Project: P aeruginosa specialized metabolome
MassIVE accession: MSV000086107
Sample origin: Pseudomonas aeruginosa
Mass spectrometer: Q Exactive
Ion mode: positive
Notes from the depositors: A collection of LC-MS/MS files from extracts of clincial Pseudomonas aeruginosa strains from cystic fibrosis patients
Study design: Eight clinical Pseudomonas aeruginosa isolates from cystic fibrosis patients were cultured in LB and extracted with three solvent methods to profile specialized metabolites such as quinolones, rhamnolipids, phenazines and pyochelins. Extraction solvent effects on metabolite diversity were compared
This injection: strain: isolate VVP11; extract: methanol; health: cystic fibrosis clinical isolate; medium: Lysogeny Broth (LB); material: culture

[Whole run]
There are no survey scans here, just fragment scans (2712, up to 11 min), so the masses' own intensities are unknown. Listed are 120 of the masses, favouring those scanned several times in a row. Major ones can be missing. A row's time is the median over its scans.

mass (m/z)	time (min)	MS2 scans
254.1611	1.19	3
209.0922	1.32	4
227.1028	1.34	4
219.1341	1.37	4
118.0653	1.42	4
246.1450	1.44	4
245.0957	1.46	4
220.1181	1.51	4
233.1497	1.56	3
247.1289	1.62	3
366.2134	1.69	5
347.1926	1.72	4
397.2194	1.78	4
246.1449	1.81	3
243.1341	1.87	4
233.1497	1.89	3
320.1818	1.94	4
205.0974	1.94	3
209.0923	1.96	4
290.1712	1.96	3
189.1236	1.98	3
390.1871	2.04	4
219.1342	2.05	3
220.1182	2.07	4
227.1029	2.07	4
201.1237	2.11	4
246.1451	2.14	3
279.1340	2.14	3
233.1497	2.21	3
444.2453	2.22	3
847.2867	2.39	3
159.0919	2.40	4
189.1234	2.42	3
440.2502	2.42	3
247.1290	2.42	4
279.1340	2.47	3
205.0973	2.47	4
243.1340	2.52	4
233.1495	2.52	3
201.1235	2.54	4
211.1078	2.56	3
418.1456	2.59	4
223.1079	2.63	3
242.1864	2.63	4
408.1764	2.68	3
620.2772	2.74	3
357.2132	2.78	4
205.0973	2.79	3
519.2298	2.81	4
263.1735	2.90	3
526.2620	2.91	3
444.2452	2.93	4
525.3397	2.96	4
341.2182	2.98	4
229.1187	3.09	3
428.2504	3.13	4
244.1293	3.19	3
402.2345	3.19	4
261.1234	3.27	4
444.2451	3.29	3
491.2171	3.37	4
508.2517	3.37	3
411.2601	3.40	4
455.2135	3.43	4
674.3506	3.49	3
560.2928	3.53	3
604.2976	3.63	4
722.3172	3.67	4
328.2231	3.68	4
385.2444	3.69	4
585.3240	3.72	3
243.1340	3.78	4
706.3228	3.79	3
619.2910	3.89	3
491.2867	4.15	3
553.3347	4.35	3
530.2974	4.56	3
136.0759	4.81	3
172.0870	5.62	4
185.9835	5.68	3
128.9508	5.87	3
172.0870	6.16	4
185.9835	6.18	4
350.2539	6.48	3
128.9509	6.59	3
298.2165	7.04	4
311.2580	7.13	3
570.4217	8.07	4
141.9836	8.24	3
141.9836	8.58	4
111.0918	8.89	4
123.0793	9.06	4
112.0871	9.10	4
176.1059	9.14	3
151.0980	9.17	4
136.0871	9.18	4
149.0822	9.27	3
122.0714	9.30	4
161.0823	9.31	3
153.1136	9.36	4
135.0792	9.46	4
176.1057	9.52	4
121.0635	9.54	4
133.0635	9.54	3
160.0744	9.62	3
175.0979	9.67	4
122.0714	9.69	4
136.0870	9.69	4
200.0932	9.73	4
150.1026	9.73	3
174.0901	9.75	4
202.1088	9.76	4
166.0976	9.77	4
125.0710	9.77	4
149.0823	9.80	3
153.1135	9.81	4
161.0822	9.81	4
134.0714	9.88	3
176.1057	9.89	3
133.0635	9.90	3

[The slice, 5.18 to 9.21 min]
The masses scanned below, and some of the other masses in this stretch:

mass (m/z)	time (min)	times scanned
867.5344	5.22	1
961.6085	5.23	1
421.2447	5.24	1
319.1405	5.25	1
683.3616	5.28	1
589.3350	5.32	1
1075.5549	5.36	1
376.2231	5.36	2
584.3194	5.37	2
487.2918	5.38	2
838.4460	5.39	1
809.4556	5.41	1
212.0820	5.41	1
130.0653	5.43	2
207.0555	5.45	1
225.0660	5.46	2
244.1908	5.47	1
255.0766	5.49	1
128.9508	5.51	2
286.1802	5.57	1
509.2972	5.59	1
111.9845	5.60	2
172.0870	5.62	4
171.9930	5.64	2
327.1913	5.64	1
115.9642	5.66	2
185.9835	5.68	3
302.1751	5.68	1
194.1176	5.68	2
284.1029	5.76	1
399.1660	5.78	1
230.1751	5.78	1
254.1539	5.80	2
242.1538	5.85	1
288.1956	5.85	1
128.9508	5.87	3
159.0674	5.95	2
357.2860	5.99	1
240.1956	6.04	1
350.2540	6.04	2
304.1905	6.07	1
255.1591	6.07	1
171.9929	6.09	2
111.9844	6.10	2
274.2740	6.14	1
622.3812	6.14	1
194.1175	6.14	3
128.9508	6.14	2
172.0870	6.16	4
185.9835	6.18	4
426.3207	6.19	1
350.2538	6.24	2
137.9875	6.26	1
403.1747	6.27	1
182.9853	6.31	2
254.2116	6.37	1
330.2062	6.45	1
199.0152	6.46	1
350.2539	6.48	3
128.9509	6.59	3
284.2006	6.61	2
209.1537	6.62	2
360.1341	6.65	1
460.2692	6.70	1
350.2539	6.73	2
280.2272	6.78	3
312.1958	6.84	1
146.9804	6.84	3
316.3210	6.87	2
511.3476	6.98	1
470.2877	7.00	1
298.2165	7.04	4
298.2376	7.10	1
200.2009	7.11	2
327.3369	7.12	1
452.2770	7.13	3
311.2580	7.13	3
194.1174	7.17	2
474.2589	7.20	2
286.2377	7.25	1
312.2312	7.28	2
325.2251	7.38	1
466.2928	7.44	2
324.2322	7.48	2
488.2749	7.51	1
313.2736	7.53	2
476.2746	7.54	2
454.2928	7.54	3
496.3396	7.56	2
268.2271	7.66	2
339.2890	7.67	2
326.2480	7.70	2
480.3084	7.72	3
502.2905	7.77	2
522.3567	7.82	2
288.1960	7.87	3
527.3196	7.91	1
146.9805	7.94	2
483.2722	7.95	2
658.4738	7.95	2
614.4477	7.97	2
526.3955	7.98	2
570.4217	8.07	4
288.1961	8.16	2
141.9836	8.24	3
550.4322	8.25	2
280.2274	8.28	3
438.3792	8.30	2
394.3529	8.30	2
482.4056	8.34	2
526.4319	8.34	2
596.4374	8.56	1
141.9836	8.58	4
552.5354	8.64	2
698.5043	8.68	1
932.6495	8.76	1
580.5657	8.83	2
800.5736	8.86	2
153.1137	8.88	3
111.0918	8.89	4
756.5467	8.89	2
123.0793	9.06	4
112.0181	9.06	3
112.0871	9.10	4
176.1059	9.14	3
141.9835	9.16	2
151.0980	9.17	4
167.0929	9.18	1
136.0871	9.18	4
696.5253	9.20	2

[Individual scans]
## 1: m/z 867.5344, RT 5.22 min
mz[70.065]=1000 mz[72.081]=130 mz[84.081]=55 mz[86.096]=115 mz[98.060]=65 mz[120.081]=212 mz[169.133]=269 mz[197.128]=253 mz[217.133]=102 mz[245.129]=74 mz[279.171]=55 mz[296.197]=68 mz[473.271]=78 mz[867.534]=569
C45H71N8O9+; most likely C45H70N8O9 as [M+H]+. No structure assigned.
Peaks: 70.065 C4H8N+; 72.081 C4H10N+; 84.081 C5H10N+; 86.096 C5H12N+; 98.060 C5H8NO+; 120.081 C8H10N+; 169.133 C9H17N2O+; 197.128 C10H17N2O2+; 217.133 C13H17N2O+; 245.129 C14H17N2O2+; 279.171 C15H23N2O3+; 296.197 C15H26N3O3+; 867.534 C45H71N8O9+ (precursor)

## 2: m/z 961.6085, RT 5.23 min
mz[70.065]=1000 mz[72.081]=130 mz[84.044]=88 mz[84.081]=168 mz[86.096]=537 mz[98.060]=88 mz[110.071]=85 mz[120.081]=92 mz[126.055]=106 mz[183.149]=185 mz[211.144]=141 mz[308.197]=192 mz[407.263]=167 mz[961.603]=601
Fragments with one fitting formula: 126.055 C6H8NO2+, 120.081 C8H10N+, 110.071 C5H8N3+, 98.060 C5H8NO+, 86.096 C5H12N+, 84.081 C5H10N+, 84.044 C4H6NO+, 72.081 C4H10N+, 70.065 C4H8N+. Commonly read as 86.096 (leucine or isoleucine immonium), 84.081 (lysine or pipecolate immonium), 70.065 (proline immonium), though other structures fit. Formula: undetermined. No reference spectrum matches.

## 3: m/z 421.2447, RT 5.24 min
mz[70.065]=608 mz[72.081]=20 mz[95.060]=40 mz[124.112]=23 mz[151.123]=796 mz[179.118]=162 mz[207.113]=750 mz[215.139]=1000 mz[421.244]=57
C21H33N4O5+; most likely C21H32N4O5 as [M+H]+. No structure assigned. Class: Carboxylic acids and derivatives.
Peaks: 70.065 C4H8N+; 95.060 C5H7N2+; 151.123 C9H15N2+; 179.118 C10H15N2O+; 207.113 C11H15N2O2+; 215.139 C10H19N2O3+; 421.244 C21H33N4O5+ (precursor)

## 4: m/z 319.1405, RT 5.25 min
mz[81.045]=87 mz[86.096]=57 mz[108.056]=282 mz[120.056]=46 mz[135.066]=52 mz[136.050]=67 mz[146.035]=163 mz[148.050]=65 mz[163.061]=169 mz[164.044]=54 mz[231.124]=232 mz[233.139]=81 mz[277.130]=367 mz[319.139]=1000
C15H19N4O4+; most likely C15H18N4O4 as [M+H]+. No structure assigned.
Peaks: 81.045 C4H5N2+; 86.096 C5H12N+; 108.056 C5H6N3+; 120.056 C6H6N3+; 136.050 C6H6N3O+; 146.035 C7H4N3O+; 148.050 C7H6N3O+; 163.061 C7H7N4O+; 164.044 C7H6N3O2+; 231.124 C12H15N4O+ (loss of C3H4O3); 233.139 C12H17N4O+ (loss of C3H2O3); 277.130 C13H17N4O3+ (loss of C2H2O); 319.139 C15H19N4O4+ (precursor)

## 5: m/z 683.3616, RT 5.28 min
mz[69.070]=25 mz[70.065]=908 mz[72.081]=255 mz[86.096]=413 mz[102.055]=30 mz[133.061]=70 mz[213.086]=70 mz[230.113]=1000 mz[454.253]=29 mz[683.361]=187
Tentative composition C31H51N6O11+.
Peaks: 70.065 C4H8N+; 72.081 C4H10N+; 86.096 C5H12N+; 133.061 C4H9N2O3+; 213.086 C9H13N2O4+; 230.113 C9H16N3O4+; 683.361 C31H51N6O11+ (precursor)

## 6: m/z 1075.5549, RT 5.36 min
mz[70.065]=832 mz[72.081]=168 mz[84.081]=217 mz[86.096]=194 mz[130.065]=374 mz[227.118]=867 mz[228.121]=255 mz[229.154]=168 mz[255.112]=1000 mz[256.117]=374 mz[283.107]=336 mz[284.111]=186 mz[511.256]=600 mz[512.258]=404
C48H79N14O10S2+; most likely C48H75N13O10S2 as [M+NH4]+. No structure assigned.
Peaks: 70.065 C4H8N+; 72.081 C4H10N+; 84.081 C5H10N+; 86.096 C5H12N+; 130.065 C9H8N+; 229.154 C11H21N2O3+

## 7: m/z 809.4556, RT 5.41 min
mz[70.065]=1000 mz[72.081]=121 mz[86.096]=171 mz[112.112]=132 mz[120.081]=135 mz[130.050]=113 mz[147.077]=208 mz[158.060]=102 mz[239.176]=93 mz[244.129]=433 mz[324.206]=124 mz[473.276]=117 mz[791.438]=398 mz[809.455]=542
Tentative composition C41H61N8O9+.
Peaks: 70.065 C4H8N+; 72.081 C4H10N+; 86.096 C5H12N+; 112.112 C7H14N+; 120.081 C8H10N+; 130.050 C5H8NO3+; 147.077 C5H11N2O3+; 158.060 C10H8NO+; 239.176 C13H23N2O2+; 244.129 C10H18N3O4+; 324.206 C20H26N3O+; 809.455 C41H61N8O9+ (precursor)

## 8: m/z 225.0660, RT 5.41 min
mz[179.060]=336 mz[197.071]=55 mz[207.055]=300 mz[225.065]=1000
[M+H]+ of C13H8N2O2, probably phenazine-1-carboxylic acid, O=C(O)c1cccc2nc3ccccc3nc12.
Peaks: 179.060 C12H7N2+ (loss of CH2O2); 197.071 C12H9N2O+ (loss of CO); 207.055 C13H7N2O+ (loss of H2O); 225.065 C13H9N2O2+ (precursor)
Possible structures for C13H8N2O2 [M+H]+ (probability): 90% phenazine-1-carboxylic acid, O=C(O)c1cccc2nc3ccccc3nc12; 10% not listed

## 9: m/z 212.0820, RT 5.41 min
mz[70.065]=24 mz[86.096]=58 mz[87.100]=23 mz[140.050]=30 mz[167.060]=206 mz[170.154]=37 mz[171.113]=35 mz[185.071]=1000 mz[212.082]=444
C12H10N3O+; most likely C12H9N3O as [M+H]+. No structure assigned.
Peaks: 167.060 C11H7N2+ (loss of CH3NO); 185.071 C11H9N2O+ (loss of HCN); 212.082 C12H10N3O+ (precursor)
Possible structures for C12H9N3O [M+H]+ (probability): 25% 9H-Pyrido[3,4-b]indole-1-carboxamide, NC(=O)c1nccc2c1[nH]c1ccccc12; 12% 9H-pyrido[3,4-b]indole-3-carboxamide, NC(=O)c1cc2c(cn1)[nH]c1ccccc12; 63% not listed

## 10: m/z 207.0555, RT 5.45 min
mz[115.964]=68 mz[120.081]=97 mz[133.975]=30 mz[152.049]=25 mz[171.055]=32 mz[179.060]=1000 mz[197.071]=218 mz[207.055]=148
Comes out with scan 8, and the two masses fit one molecule, C13H8N2O2, as [M+H]+ there and [M+H-H2O]+ here. So this ion is probably C13H7N2O+.
Peaks: 179.060 C12H7N2+ (loss of CO); 207.055 C13H7N2O+ (precursor)

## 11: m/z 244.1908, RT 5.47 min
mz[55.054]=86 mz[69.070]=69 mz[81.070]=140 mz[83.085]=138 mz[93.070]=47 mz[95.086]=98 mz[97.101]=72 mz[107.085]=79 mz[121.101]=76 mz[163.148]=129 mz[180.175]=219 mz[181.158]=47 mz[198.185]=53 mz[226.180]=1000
C13H26NO3+; most likely C13H25NO3 as [M+H]+. No structure assigned.
Peaks: 55.054 C4H7+; 69.070 C5H9+; 81.070 C6H9+; 83.085 C6H11+; 93.070 C7H9+; 95.086 C7H11+; 97.101 C7H13+; 107.085 C8H11+; 121.101 C9H13+; 163.148 C12H19+; 180.175 C12H22N+ (loss of CH2O2 + H2O); 181.158 C12H21O+ (loss of CH5NO2); 198.185 C12H24NO+ (loss of CH2O2); 226.180 C13H24NO2+ (loss of H2O)
Possible structures for C13H25NO3 [M+H]+ (probability): 21% 13-amino-13-oxotridecanoic acid, NC(=O)CCCCCCCCCCCC(=O)O (in silico); 79% not listed

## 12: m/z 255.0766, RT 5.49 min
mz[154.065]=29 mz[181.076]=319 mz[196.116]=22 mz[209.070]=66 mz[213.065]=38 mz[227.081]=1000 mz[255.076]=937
C14H11N2O3+; most likely C14H10N2O3 as [M+H]+. No structure assigned.
Peaks: 181.076 C12H9N2+ (loss of C2H2O3); 209.070 C13H9N2O+ (loss of CH2O2); 227.081 C13H11N2O2+ (loss of CO); 255.076 C14H11N2O3+ (precursor)
Possible structures for C14H10N2O3 [M+H]+ (probability): 15% 9H-Pyrido(3,4-b)indole-3-carboxylic acid, 1-acetyl-, CC(=O)c1nc(C(=O)O)cc2c1[nH]c1ccccc12; 10% O=C(O)c1cc2c([nH]c3ccccc32)c(C=CO)n1 (in silico); 75% not listed

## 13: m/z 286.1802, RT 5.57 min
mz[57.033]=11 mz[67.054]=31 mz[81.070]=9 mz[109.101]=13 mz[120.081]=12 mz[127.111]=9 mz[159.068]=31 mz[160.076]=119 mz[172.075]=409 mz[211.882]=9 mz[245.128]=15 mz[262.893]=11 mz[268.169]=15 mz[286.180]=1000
C18H24NO2+; most likely C18H23NO2 as [M+H]+. No structure assigned. Class: Quinolines and derivatives.
Peaks: 67.054 C5H7+; 160.076 C10H10NO+; 172.075 C11H10NO+; 286.180 C18H24NO2+ (precursor)

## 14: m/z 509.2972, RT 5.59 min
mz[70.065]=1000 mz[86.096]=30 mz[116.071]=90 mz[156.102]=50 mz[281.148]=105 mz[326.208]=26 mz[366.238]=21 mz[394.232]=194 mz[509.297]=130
C25H41N4O7+; most likely C25H40N4O7 as [M+H]+. No structure assigned.
Peaks: 70.065 C4H8N+; 116.071 C5H10NO2+; 156.102 C8H14NO2+; 281.148 C14H21N2O4+; 509.297 C25H41N4O7+ (precursor)

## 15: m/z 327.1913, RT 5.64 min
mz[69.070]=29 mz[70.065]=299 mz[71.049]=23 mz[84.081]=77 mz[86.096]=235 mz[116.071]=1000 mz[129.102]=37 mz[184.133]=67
C16H27N2O5+; most likely C16H26N2O5 as [M+H]+. No structure assigned.
Peaks: 70.065 C4H8N+; 84.081 C5H10N+; 86.096 C5H12N+; 116.071 C5H10NO2+; 184.133 C10H18NO2+

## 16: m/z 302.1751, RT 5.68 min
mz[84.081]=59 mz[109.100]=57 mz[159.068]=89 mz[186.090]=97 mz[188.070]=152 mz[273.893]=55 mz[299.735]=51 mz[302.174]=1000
Tentative composition C18H24NO3+.
Peaks: 84.081 C5H10N+; 109.100 C8H13+; 159.068 C10H9NO+•; 188.070 C11H10NO2+; 302.174 C18H24NO3+ (precursor)
Possible structures for C18H23NO3 [M+H]+ (probability): 12% CC12CCC3c4cccc([N+](=O)[O-])c4CCC3C1CCC2O; 4% C=CCN1C(=O)C2(OCCCO2)c2cc(CCCC)ccc21; 3% CC12CCC3c4c(cccc4[N+](=O)[O-])CCC3C1CCC2O; 81% not listed

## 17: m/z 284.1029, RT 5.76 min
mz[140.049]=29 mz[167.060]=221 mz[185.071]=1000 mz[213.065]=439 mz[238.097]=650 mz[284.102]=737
C15H14N3O3+; most likely C15H13N3O3 as [M+H]+. No structure assigned.
Peaks: 167.060 C11H7N2+; 185.071 C11H9N2O+ (loss of C4H5NO2); 213.065 C12H9N2O2+ (loss of C3H5NO); 238.097 C14H12N3O+ (loss of CH2O2); 284.102 C15H14N3O3+ (precursor)
Possible structures for C15H13N3O3 [M+H]+ (probability): 29% 2-(9H-pyrido[3,4-b]indole-3-carbonylamino)propanoic acid, CC(NC(=O)c1cc2c(cn1)[nH]c1ccccc12)C(=O)O; 15% CC(NC(=O)c1nccc2c1[nH]c1ccccc12)C(=O)O (in silico); 56% not listed

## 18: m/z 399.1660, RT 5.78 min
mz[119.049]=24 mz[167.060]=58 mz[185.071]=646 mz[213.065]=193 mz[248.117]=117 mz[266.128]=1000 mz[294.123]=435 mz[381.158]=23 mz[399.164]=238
C20H23N4O5+; most likely C20H22N4O5 as [M+H]+. No structure assigned.
Peaks: 167.060 C11H7N2+; 185.071 C11H9N2O+; 213.065 C12H9N2O2+; 266.128 C16H16N3O+; 294.123 C17H16N3O2+; 399.164 C20H23N4O5+ (precursor)
Possible structures for C20H22N4O5 [M+H]+ (probability): 21% CC(C)C(NC(=O)c1cc2c(cn1)[nH]c1ccccc12)C(=O)NC(CO)C(=O)O (in silico); 79% not listed

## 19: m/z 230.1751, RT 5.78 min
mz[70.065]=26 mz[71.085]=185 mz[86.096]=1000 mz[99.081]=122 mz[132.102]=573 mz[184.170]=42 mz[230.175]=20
C12H24NO3+; most likely C12H23NO3 as [M+H]+. No structure assigned.
Peaks: 71.085 C5H11+; 86.096 C5H12N+; 99.081 C6H11O+; 132.102 C6H14NO2+ (loss of C6H10O); 184.170 C11H22NO+ (loss of CH2O2); 230.175 C12H24NO3+ (precursor)

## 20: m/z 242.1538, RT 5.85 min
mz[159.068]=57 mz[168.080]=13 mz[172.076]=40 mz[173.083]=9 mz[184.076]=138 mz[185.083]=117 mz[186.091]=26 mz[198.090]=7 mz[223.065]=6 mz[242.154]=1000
[M+H]+ of C16H19NO. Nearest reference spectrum 2-(hept-2-en-1-yl)quinolin-4(1H)-one, CCCCC=CCc1cc(=O)c2ccccc2[nH]1; the fit is partial, so an isomer is as likely.
Peaks: 159.068 C10H9NO+•; 172.076 C11H10NO+ (loss of C5H10); 184.076 C12H10NO+ (loss of C4H10); 185.083 C12H11NO+•; 186.091 C12H12NO+ (loss of C4H8); 242.154 C16H20NO+ (precursor)

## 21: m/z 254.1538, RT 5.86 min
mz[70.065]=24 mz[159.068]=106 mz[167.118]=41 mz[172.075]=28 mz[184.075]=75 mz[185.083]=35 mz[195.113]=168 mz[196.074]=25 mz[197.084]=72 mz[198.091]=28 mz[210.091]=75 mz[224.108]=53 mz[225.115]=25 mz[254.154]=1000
Precursor loses C4H8 to 198.091. Fragments with one fitting formula: 70.065 C4H8N+. Formula: undetermined. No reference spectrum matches.

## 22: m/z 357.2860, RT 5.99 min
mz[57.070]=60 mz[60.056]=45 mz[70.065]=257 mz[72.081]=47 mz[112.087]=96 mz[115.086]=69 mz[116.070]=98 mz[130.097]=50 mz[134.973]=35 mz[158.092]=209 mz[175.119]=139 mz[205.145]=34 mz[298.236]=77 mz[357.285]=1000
Level 3: C18H36N4O3 | [M+H]+ | Arg-C12:0 or isomer | CCCCCCCCCCCC(=O)NC(CCCN=C(N)N)C(=O)O The spectrum does not place double bonds or branches.
Peaks: 57.070 C4H9+; 70.065 C4H8N+; 72.081 C4H10N+; 112.087 C5H10N3+; 115.086 C5H11N2O+; 116.070 C5H10NO2+; 130.097 C5H12N3O+; 158.092 C6H12N3O2+; 175.119 C6H15N4O2+; 357.285 C18H37N4O3+ (precursor)

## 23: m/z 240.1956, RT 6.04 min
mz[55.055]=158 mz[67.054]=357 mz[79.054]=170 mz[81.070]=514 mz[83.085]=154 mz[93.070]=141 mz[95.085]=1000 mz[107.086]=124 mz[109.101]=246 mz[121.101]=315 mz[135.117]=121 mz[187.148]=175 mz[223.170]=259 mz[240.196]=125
The ion is C14H26NO2+.
Peaks: 55.055 C4H7+; 67.054 C5H7+; 79.054 C6H7+; 81.070 C6H9+; 83.085 C6H11+; 93.070 C7H9+; 95.085 C7H11+; 107.086 C8H11+; 109.101 C8H13+; 121.101 C9H13+; 135.117 C10H15+; 187.148 C14H19+ (loss of 2 H2O + NH3); 223.170 C14H23O2+ (loss of NH3); 240.196 C14H26NO2+ (precursor)

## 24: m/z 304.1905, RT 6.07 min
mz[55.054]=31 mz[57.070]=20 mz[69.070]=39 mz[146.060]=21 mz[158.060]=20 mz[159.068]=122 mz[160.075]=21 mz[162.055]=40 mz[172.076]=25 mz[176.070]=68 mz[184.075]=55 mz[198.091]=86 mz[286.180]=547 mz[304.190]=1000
The ion is C18H26NO3+.
Peaks: 55.054 C4H7+; 69.070 C5H9+; 159.068 C10H9NO+•; 162.055 C9H8NO2+; 172.076 C11H10NO+; 176.070 C10H10NO2+; 286.180 C18H24NO2+ (loss of H2O); 304.190 C18H26NO3+ (precursor)

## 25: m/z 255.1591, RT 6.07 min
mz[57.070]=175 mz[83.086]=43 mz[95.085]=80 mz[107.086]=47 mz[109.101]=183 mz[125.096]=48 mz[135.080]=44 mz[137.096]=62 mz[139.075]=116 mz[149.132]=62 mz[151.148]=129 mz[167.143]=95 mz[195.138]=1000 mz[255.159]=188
C14H23O4+; most likely C14H22O4 as [M+H]+. No structure assigned.
Peaks: 57.070 C4H9+; 83.086 C6H11+; 95.085 C7H11+; 107.086 C8H11+; 109.101 C8H13+; 125.096 C8H13O+; 135.080 C9H11O+; 137.096 C9H13O+; 139.075 C8H11O2+; 149.132 C11H17+; 151.148 C11H19+; 167.143 C11H19O+ (loss of C3H4O3); 195.138 C12H19O2+ (loss of C2H4O2); 255.159 C14H23O4+ (precursor)

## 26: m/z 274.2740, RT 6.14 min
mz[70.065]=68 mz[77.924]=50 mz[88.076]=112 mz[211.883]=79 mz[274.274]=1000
The ion is C16H36NO2+.
Peaks: 70.065 C4H8N+; 88.076 C4H10NO+; 274.274 C16H36NO2+ (precursor)

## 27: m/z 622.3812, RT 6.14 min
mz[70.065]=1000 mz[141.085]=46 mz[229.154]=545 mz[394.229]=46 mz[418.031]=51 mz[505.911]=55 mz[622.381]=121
Fragments with one fitting formula: 70.065 C4H8N+. Commonly read as 70.065 (proline immonium), though other structures fit. Formula: undetermined. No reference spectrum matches.

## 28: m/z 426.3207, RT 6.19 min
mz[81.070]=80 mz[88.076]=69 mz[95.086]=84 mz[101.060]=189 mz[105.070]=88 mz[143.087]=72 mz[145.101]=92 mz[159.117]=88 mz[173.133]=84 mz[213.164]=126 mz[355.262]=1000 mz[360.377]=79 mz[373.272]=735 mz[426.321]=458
[M+NH4]+ of C24H40O5: cholic acid, CC(CCC(=O)O)C1CCC2C3C(O)CC4CC(O)CCC4(C)C3CC(O)C12C, or an isomer much like it.
Peaks: 81.070 C6H9+; 95.086 C7H11+; 101.060 C5H9O2+; 105.070 C8H9+; 145.101 C11H13+; 159.117 C12H15+; 173.133 C13H17+; 213.164 C16H21+; 355.262 C24H35O2+; 426.321 C24H44NO5+ (precursor)
Possible structures for C24H40O5 [M+NH4]+ (probability): 23% cholic acid, CC(CCC(=O)O)C1CCC2C3C(O)CC4CC(O)CCC4(C)C3CC(O)C12C; 6% CC(CCC(=O)O)C1C(O)CC2C3C(O)CC4CCCCC4(C)C3CC(O)C21C; 5% avicholic acid, CC(CCC(=O)O)C1C(O)CC2C3C(O)CC4CC(O)CCC4(C)C3CCC21C; 4% 1,3,12-Trihydroxycholan-24-oic acid, CC(CCC(=O)O)C1CCC2C3CCC4CC(O)CC(O)C4(C)C3CC(O)C12C; 3% 3alpha,12alpha,15alpha-Trihydroxy-5beta-cholan-24-oic Acid, CC(CCC(=O)O)C1CC(O)C2C3CCC4CC(O)CCC4(C)C3CC(O)C12C; 59% not listed

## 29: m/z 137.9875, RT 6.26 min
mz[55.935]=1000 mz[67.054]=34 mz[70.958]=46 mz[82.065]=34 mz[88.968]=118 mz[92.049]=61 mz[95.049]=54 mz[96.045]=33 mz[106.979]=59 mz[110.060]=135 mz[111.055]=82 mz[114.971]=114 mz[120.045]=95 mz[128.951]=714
Reads as inorganic or metal-containing ion.

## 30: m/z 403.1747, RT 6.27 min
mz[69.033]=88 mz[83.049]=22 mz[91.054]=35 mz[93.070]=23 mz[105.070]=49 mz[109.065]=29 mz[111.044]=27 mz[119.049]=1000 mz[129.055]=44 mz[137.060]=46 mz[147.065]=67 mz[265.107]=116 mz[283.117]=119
C22H27O7+; most likely C22H26O7 as [M+H]+. No structure assigned. Class: Benzene and substituted derivatives.
Peaks: 69.033 C4H5O+; 105.070 C8H9+; 119.049 C8H7O+; 129.055 C6H9O3+; 137.060 C8H9O2+; 147.065 C6H11O4+; 265.107 C14H17O5+; 283.117 C14H19O6+

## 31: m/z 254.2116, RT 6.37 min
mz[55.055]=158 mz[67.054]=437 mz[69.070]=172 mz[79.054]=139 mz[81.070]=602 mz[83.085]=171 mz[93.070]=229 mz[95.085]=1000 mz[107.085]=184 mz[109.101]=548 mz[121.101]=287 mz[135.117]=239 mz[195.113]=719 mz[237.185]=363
The ion is C15H28NO2+.
Peaks: 55.055 C4H7+; 67.054 C5H7+; 69.070 C5H9+; 79.054 C6H7+; 81.070 C6H9+; 83.085 C6H11+; 93.070 C7H9+; 95.085 C7H11+; 107.085 C8H11+; 109.101 C8H13+; 121.101 C9H13+; 135.117 C10H15+; 237.185 C15H25O2+ (loss of NH3)

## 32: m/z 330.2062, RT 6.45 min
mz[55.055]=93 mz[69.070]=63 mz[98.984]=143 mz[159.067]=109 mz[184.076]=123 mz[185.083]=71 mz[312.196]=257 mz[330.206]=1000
Precursor loses H2O to 312.196. Fragments with one fitting formula: 69.070 C5H9+, 55.055 C4H7+. Formula: undetermined. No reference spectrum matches.

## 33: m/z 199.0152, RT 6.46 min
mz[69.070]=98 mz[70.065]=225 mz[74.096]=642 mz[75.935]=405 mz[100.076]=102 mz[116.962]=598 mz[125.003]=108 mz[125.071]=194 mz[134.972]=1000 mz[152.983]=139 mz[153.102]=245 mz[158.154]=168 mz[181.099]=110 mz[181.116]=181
Formula: undetermined. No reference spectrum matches.

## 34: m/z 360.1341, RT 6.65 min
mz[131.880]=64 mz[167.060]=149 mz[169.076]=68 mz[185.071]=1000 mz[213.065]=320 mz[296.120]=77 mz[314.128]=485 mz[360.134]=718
[M+H]+ of C21H17N3O3, probably O=C(NC(Cc1ccccc1)C(=O)O)c1nccc2c1[nH]c1ccccc12.
Peaks: 167.060 C11H7N2+ from *c1nccc2c1[nH]c1ccccc12; 169.076 C11H9N2+ from *c1nccc2c1[nH]c1ccccc12; 185.071 C11H9N2O+; 213.065 C12H9N2O2+; 314.128 C20H16N3O+ (loss of CH2O2); 360.134 C21H18N3O3+ (precursor)
Possible structures for C21H17N3O3 [M+H]+ (probability): 74% O=C(NC(Cc1ccccc1)C(=O)O)c1nccc2c1[nH]c1ccccc12; 26% not listed

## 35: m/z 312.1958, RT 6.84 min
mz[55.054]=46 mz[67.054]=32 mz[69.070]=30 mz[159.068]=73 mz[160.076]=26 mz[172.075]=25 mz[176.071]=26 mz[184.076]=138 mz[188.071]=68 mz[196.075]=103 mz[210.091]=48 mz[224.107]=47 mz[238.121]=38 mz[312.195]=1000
Tentative formulas, best first: C20H26NO2+ 0.86. Top candidate: [M+H]+ of C20H25NO2. Assuming C20H26NO2+: fragments: 224.107 C15H14NO+, 210.091 C14H12NO+, 196.075 C13H10NO+, 188.071 C11H10NO2+, 184.076 C12H10NO+, 176.071 C10H10NO2+, 172.075 C11H10NO+, 160.076 C10H10NO+, 69.070 C5H9+, 67.054 C5H7+, 55.054 C4H7+. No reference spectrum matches. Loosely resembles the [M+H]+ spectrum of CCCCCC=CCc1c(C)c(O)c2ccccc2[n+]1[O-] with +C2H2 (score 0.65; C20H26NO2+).

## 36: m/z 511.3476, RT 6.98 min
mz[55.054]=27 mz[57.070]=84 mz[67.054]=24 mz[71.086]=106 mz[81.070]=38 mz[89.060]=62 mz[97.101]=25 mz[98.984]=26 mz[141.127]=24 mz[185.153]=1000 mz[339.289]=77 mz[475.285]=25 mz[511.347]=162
[M+H]+ of C25H50O10; best candidate, uncertain: CCCCCCCCC(=O)OCCOCCOCCOCCOCCOCCOCCOCCO. Class: Fatty Acyls.
Peaks: 57.070 C4H9+; 71.086 C5H11+; 89.060 C4H9O2+; 185.153 C11H21O2+; 511.347 C25H51O10+ (precursor)
Possible structures for C25H50O10 [M+H]+ (probability): 56% CCCCCCCCC(=O)OCCOCCOCCOCCOCCOCCOCCOCCO; 44% not listed

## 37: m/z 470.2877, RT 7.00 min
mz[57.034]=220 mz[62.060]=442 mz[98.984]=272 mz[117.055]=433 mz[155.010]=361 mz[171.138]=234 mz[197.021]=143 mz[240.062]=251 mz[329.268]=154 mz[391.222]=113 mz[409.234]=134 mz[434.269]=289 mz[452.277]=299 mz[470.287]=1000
Tentative composition C21H45NO8P+. Another ion of the same compound would help confirm this.
Peaks: 57.034 C3H5O+; 62.060 C2H8NO+; 98.984 H4O4P+; 117.055 C5H9O3+; 155.010 C3H8O5P+; 171.138 C10H19O2+; 197.021 C5H10O6P+; 240.062 C7H15NO6P+; 329.268 C19H37O4+; 409.234 C19H38O7P+ (loss of C2H7NO); 452.277 C21H43NO7P+ (loss of H2O); 470.287 C21H45NO8P+ (precursor)

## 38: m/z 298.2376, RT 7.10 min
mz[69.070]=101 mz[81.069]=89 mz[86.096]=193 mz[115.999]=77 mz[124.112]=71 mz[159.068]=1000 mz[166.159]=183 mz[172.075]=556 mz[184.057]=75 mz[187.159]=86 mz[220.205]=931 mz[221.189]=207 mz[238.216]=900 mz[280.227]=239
The ion is C17H32NO3+.
Peaks: 69.070 C5H9+; 81.069 C6H9+; 86.096 C5H12N+; 124.112 C8H14N+; 166.159 C11H20N+; 220.205 C15H26N+ (loss of C2H6O3); 221.189 C15H25O+ (loss of C2H7NO2); 238.216 C15H28NO+ (loss of C2H4O2); 280.227 C17H30NO2+ (loss of H2O)

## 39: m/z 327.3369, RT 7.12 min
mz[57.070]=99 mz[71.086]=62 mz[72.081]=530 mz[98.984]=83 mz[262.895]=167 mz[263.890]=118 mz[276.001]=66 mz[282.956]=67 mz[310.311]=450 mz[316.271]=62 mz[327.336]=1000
[M+H]+ of C20H42N2O; a weak lead is palmitoylputrescine, CCCCCCCCCCCCCCCC(=O)NCCCCN or something close to it.
Peaks: 57.070 C4H9+; 71.086 C5H11+; 72.081 C4H10N+; 310.311 C20H40NO+ (loss of NH3); 327.336 C20H43N2O+ (precursor)

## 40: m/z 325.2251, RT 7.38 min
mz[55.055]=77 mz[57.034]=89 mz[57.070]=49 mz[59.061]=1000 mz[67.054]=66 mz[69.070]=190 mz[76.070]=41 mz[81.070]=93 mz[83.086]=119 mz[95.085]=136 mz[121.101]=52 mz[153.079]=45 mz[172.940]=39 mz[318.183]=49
Fragments with one fitting formula: 121.101 C9H13+, 95.085 C7H11+, 83.086 C6H11+, 81.070 C6H9+, 69.070 C5H9+, 67.054 C5H7+, 59.061 C2H7N2+, 57.034 C3H5O+, 55.055 C4H7+. Formula: undetermined. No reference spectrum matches.

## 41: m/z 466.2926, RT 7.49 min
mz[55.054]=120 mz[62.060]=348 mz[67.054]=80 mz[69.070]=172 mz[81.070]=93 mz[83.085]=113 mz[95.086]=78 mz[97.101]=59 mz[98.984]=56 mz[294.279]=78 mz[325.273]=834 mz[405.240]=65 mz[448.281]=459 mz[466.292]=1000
Lipid: LPE 17:1 (C22H44NO7P, [M+H]+).
Peaks: 55.054 C4H7+; 62.060 C2H8NO+; 67.054 C5H7+; 69.070 C5H9+; 81.070 C6H9+; 83.085 C6H11+; 95.086 C7H11+; 97.101 C7H13+; 98.984 H4O4P+; 294.279 C19H36NO+; 325.273 C20H37O3+; 405.240 C20H38O6P+ (loss of C2H7NO); 448.281 C22H43NO6P+ (loss of H2O); 466.292 C22H45NO7P+ (precursor)

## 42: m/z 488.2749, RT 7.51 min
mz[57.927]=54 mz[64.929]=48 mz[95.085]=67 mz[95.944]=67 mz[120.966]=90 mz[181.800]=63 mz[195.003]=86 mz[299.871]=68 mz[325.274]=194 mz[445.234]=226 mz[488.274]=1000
Comes out with scan 41, and the two masses fit one molecule, C22H44NO7P, as [M+H]+ there and [M+Na]+ here. Likely the lipid LPE 17:1 (C22H44NO7P, [M+Na]+).
Peaks: 95.085 C7H11+; 195.003 C3H9NaO6P+; 325.274 C20H37O3+; 445.234 C20H39NaO7P+ (loss of C2H5N); 488.274 C22H44NNaO7P+ (precursor)

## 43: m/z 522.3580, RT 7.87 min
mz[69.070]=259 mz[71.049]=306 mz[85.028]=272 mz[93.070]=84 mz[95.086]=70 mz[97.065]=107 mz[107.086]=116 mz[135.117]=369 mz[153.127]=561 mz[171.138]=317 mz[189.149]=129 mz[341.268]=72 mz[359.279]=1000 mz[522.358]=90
Fragments with one fitting formula: 171.138 C10H19O2+, 153.127 C10H17O+, 135.117 C10H15+, 107.086 C8H11+, 97.065 C6H9O+, 95.086 C7H11+, 93.070 C7H9+, 85.028 C4H5O2+, 71.049 C4H7O+, 69.070 C5H9+. Formula: undetermined. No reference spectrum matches.

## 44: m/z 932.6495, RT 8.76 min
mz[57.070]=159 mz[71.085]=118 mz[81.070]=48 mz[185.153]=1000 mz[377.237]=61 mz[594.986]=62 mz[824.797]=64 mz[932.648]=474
Tentative composition C46H94NO17+.
Peaks: 57.070 C4H9+; 71.085 C5H11+; 81.070 C6H9+; 185.153 C11H21O2+; 932.648 C46H94NO17+ (precursor)
Possible structures for C46H90O17 [M+NH4]+ (probability): 23% CCCCCCCCC(=O)OCCOCCOCCOCCOCCOCCOCCOCCOCCOCCOCCOCCOCCOCCOC(=O)CCCCCCCC (in silico); 77% not listed

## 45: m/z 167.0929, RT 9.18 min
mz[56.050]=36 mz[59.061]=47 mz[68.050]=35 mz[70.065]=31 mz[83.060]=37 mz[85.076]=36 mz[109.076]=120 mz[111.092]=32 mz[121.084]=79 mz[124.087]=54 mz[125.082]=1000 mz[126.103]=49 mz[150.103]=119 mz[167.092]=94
C7H11N4O+; most likely C7H10N4O as [M+H]+. No structure assigned.
Peaks: 59.061 C2H7N2+; 109.076 C6H9N2+ (loss of CH2N2O); 124.087 C6H10N3+ (loss of HNCO); 125.082 C5H9N4+ (loss of C2H2O); 167.092 C7H11N4O+ (precursor)
Possible structures for C7H10N4O [M+H]+ (probability): 9% CC(=O)Nc1nc(C)nc(C)n1 (in silico); 5% CC(=O)Nc1nnc(C)c(C)n1 (in silico); 4% N-(4-amino-2-methylpyrimidin-5-yl)acetamide, CC(=O)Nc1cnc(C)nc1N; 82% not listed

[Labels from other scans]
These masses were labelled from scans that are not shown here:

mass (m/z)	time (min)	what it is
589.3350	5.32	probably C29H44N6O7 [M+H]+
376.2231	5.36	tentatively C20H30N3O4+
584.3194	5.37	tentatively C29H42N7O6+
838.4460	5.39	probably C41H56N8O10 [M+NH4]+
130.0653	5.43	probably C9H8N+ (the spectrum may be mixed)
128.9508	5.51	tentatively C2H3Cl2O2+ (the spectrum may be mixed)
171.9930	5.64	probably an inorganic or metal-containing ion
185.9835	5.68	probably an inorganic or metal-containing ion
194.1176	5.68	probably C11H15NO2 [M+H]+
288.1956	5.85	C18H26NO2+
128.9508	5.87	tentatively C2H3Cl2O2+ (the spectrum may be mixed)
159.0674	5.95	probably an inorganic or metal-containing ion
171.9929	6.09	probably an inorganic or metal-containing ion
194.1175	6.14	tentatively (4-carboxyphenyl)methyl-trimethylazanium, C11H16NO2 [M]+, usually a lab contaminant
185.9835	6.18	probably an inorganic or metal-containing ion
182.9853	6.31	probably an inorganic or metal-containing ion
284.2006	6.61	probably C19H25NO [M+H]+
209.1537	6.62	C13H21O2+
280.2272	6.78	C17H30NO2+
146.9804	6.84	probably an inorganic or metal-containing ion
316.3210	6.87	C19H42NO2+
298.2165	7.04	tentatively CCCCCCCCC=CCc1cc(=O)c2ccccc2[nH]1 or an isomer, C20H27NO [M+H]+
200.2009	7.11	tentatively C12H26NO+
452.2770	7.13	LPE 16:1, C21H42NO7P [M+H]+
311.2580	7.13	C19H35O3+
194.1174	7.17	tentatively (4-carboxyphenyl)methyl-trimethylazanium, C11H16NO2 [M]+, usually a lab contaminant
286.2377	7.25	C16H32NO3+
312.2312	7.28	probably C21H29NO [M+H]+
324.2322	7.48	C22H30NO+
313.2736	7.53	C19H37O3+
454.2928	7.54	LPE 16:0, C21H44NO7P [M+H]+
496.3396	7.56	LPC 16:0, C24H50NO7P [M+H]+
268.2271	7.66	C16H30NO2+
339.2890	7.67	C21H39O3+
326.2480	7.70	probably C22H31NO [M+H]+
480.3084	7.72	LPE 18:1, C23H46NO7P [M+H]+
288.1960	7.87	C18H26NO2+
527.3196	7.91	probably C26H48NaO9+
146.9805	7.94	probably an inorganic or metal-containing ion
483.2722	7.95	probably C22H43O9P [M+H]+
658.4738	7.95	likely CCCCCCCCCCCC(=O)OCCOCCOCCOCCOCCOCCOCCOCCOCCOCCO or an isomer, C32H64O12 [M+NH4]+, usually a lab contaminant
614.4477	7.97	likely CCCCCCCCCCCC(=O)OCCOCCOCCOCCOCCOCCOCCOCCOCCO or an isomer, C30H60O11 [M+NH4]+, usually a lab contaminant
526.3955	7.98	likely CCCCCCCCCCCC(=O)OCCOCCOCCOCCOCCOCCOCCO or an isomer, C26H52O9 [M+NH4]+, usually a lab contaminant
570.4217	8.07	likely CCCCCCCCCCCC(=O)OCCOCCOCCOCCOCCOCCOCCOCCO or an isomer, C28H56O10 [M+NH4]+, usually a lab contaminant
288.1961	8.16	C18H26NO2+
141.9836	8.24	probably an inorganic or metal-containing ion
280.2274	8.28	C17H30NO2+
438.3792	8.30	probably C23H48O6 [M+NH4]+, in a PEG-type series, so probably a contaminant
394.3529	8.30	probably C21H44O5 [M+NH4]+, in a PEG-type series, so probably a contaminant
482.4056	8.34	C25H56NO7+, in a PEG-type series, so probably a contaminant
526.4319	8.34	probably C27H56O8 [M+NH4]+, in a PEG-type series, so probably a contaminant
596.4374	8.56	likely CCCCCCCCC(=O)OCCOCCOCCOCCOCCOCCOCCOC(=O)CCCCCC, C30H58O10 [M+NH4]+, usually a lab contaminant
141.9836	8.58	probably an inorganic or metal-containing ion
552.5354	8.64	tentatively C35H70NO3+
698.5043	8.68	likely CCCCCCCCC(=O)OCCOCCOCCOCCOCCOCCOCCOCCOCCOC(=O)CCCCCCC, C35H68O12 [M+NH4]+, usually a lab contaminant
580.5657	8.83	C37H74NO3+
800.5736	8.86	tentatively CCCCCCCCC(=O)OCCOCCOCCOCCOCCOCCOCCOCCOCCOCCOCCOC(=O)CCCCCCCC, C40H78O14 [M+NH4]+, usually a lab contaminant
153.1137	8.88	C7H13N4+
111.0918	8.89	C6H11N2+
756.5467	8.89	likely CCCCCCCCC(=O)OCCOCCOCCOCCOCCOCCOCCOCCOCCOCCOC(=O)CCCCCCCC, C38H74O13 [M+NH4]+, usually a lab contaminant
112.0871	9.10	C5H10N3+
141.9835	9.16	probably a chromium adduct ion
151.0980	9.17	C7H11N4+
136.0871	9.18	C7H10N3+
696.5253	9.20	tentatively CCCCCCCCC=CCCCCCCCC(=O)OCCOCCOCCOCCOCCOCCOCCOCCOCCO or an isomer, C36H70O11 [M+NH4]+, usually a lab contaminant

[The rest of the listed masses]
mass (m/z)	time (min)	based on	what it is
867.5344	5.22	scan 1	probably C45H70N8O9 [M+H]+
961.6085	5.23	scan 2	no label
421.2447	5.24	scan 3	probably C21H32N4O5 [M+H]+
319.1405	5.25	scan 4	probably C15H18N4O4 [M+H]+
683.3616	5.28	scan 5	tentatively C31H51N6O11+
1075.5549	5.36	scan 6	probably C48H75N13O10S2 [M+NH4]+
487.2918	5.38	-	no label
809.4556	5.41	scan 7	tentatively C41H61N8O9+
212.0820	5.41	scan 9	probably C12H9N3O [M+H]+
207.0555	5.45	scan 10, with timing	probably [M+H-H2O]+ of the molecule that gives 225.0660 (likely phenazine-1-carboxylic acid)
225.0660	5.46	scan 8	likely phenazine-1-carboxylic acid, C13H8N2O2 [M+H]+
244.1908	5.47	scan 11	probably C13H25NO3 [M+H]+
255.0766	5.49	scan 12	probably C14H10N2O3 [M+H]+
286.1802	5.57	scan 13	probably C18H23NO2 [M+H]+
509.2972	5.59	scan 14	probably C25H40N4O7 [M+H]+
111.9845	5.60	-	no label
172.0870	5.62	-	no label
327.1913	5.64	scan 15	probably C16H26N2O5 [M+H]+
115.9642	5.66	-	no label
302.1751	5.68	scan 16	tentatively C18H24NO3+
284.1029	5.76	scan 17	probably C15H13N3O3 [M+H]+
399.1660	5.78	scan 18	probably C20H22N4O5 [M+H]+
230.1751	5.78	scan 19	probably C12H23NO3 [M+H]+
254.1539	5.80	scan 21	no label
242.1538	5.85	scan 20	tentatively 2-(hept-2-en-1-yl)quinolin-4(1H)-one or an isomer, C16H19NO [M+H]+
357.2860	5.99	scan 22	tentatively Arg-C12:0 or an isomer, C18H36N4O3 [M+H]+
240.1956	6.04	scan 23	C14H26NO2+
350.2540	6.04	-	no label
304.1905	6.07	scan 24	C18H26NO3+
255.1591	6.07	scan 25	probably C14H22O4 [M+H]+
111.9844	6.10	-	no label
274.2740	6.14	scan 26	C16H36NO2+
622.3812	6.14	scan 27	no label
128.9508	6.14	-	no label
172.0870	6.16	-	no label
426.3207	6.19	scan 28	cholic acid or an isomer, C24H40O5 [M+NH4]+
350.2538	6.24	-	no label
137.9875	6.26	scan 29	probably an inorganic or metal-containing ion
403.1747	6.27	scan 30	probably C22H26O7 [M+H]+
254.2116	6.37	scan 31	C15H28NO2+
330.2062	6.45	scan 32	no label
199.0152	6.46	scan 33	no label
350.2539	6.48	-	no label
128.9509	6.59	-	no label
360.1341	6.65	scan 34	likely O=C(NC(Cc1ccccc1)C(=O)O)c1nccc2c1[nH]c1ccccc12, C21H17N3O3 [M+H]+
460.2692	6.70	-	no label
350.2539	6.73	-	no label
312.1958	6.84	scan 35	no label
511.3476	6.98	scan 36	tentatively CCCCCCCCC(=O)OCCOCCOCCOCCOCCOCCOCCOCCO, C25H50O10 [M+H]+, usually a lab contaminant
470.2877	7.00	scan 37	tentatively C21H45NO8P+
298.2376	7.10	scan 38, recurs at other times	C17H32NO3+ (perhaps background, or a peak's tail)
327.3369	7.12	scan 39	tentatively palmitoylputrescine or an isomer, C20H42N2O [M+H]+
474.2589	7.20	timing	probably [M+Na]+ of the molecule that gives 452.2770 (LPE 16:1)
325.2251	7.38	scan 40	no label
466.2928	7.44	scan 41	LPE 17:1, C22H44NO7P [M+H]+
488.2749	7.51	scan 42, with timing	probably [M+Na]+ of the molecule that gives 466.2928 (LPE 17:1)
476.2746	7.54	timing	probably [M+Na]+ of the molecule that gives 454.2928 (LPE 16:0)
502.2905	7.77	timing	probably [M+Na]+ of the molecule that gives 480.3084 (LPE 18:1)
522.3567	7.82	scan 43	no label
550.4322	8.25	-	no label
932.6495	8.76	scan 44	tentatively C46H94NO17+
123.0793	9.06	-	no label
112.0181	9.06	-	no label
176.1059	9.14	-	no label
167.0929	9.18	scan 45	probably C7H10N4O [M+H]+

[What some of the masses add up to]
- At 5.46 min, 2 masses probably come from one molecule, likely phenazine-1-carboxylic acid (C13H8N2O2): 225.0660 [M+H]+ and 207.0555 [M+H-H2O]+.
- At 7.13 min, 2 masses probably come from one molecule, LPE 16:1 (C21H42NO7P): 452.2770 [M+H]+ and 474.2589 [M+Na]+.
- At 7.44 min, 2 masses probably come from one molecule, LPE 17:1 (C22H44NO7P): 466.2928 [M+H]+ and 488.2749 [M+Na]+.
- At 7.54 min, 2 masses probably come from one molecule, LPE 16:0 (C21H44NO7P): 454.2928 [M+H]+ and 476.2746 [M+Na]+.
- At 7.72 min, 2 masses probably come from one molecule, LPE 18:1 (C23H46NO7P): 480.3084 [M+H]+ and 502.2905 [M+Na]+.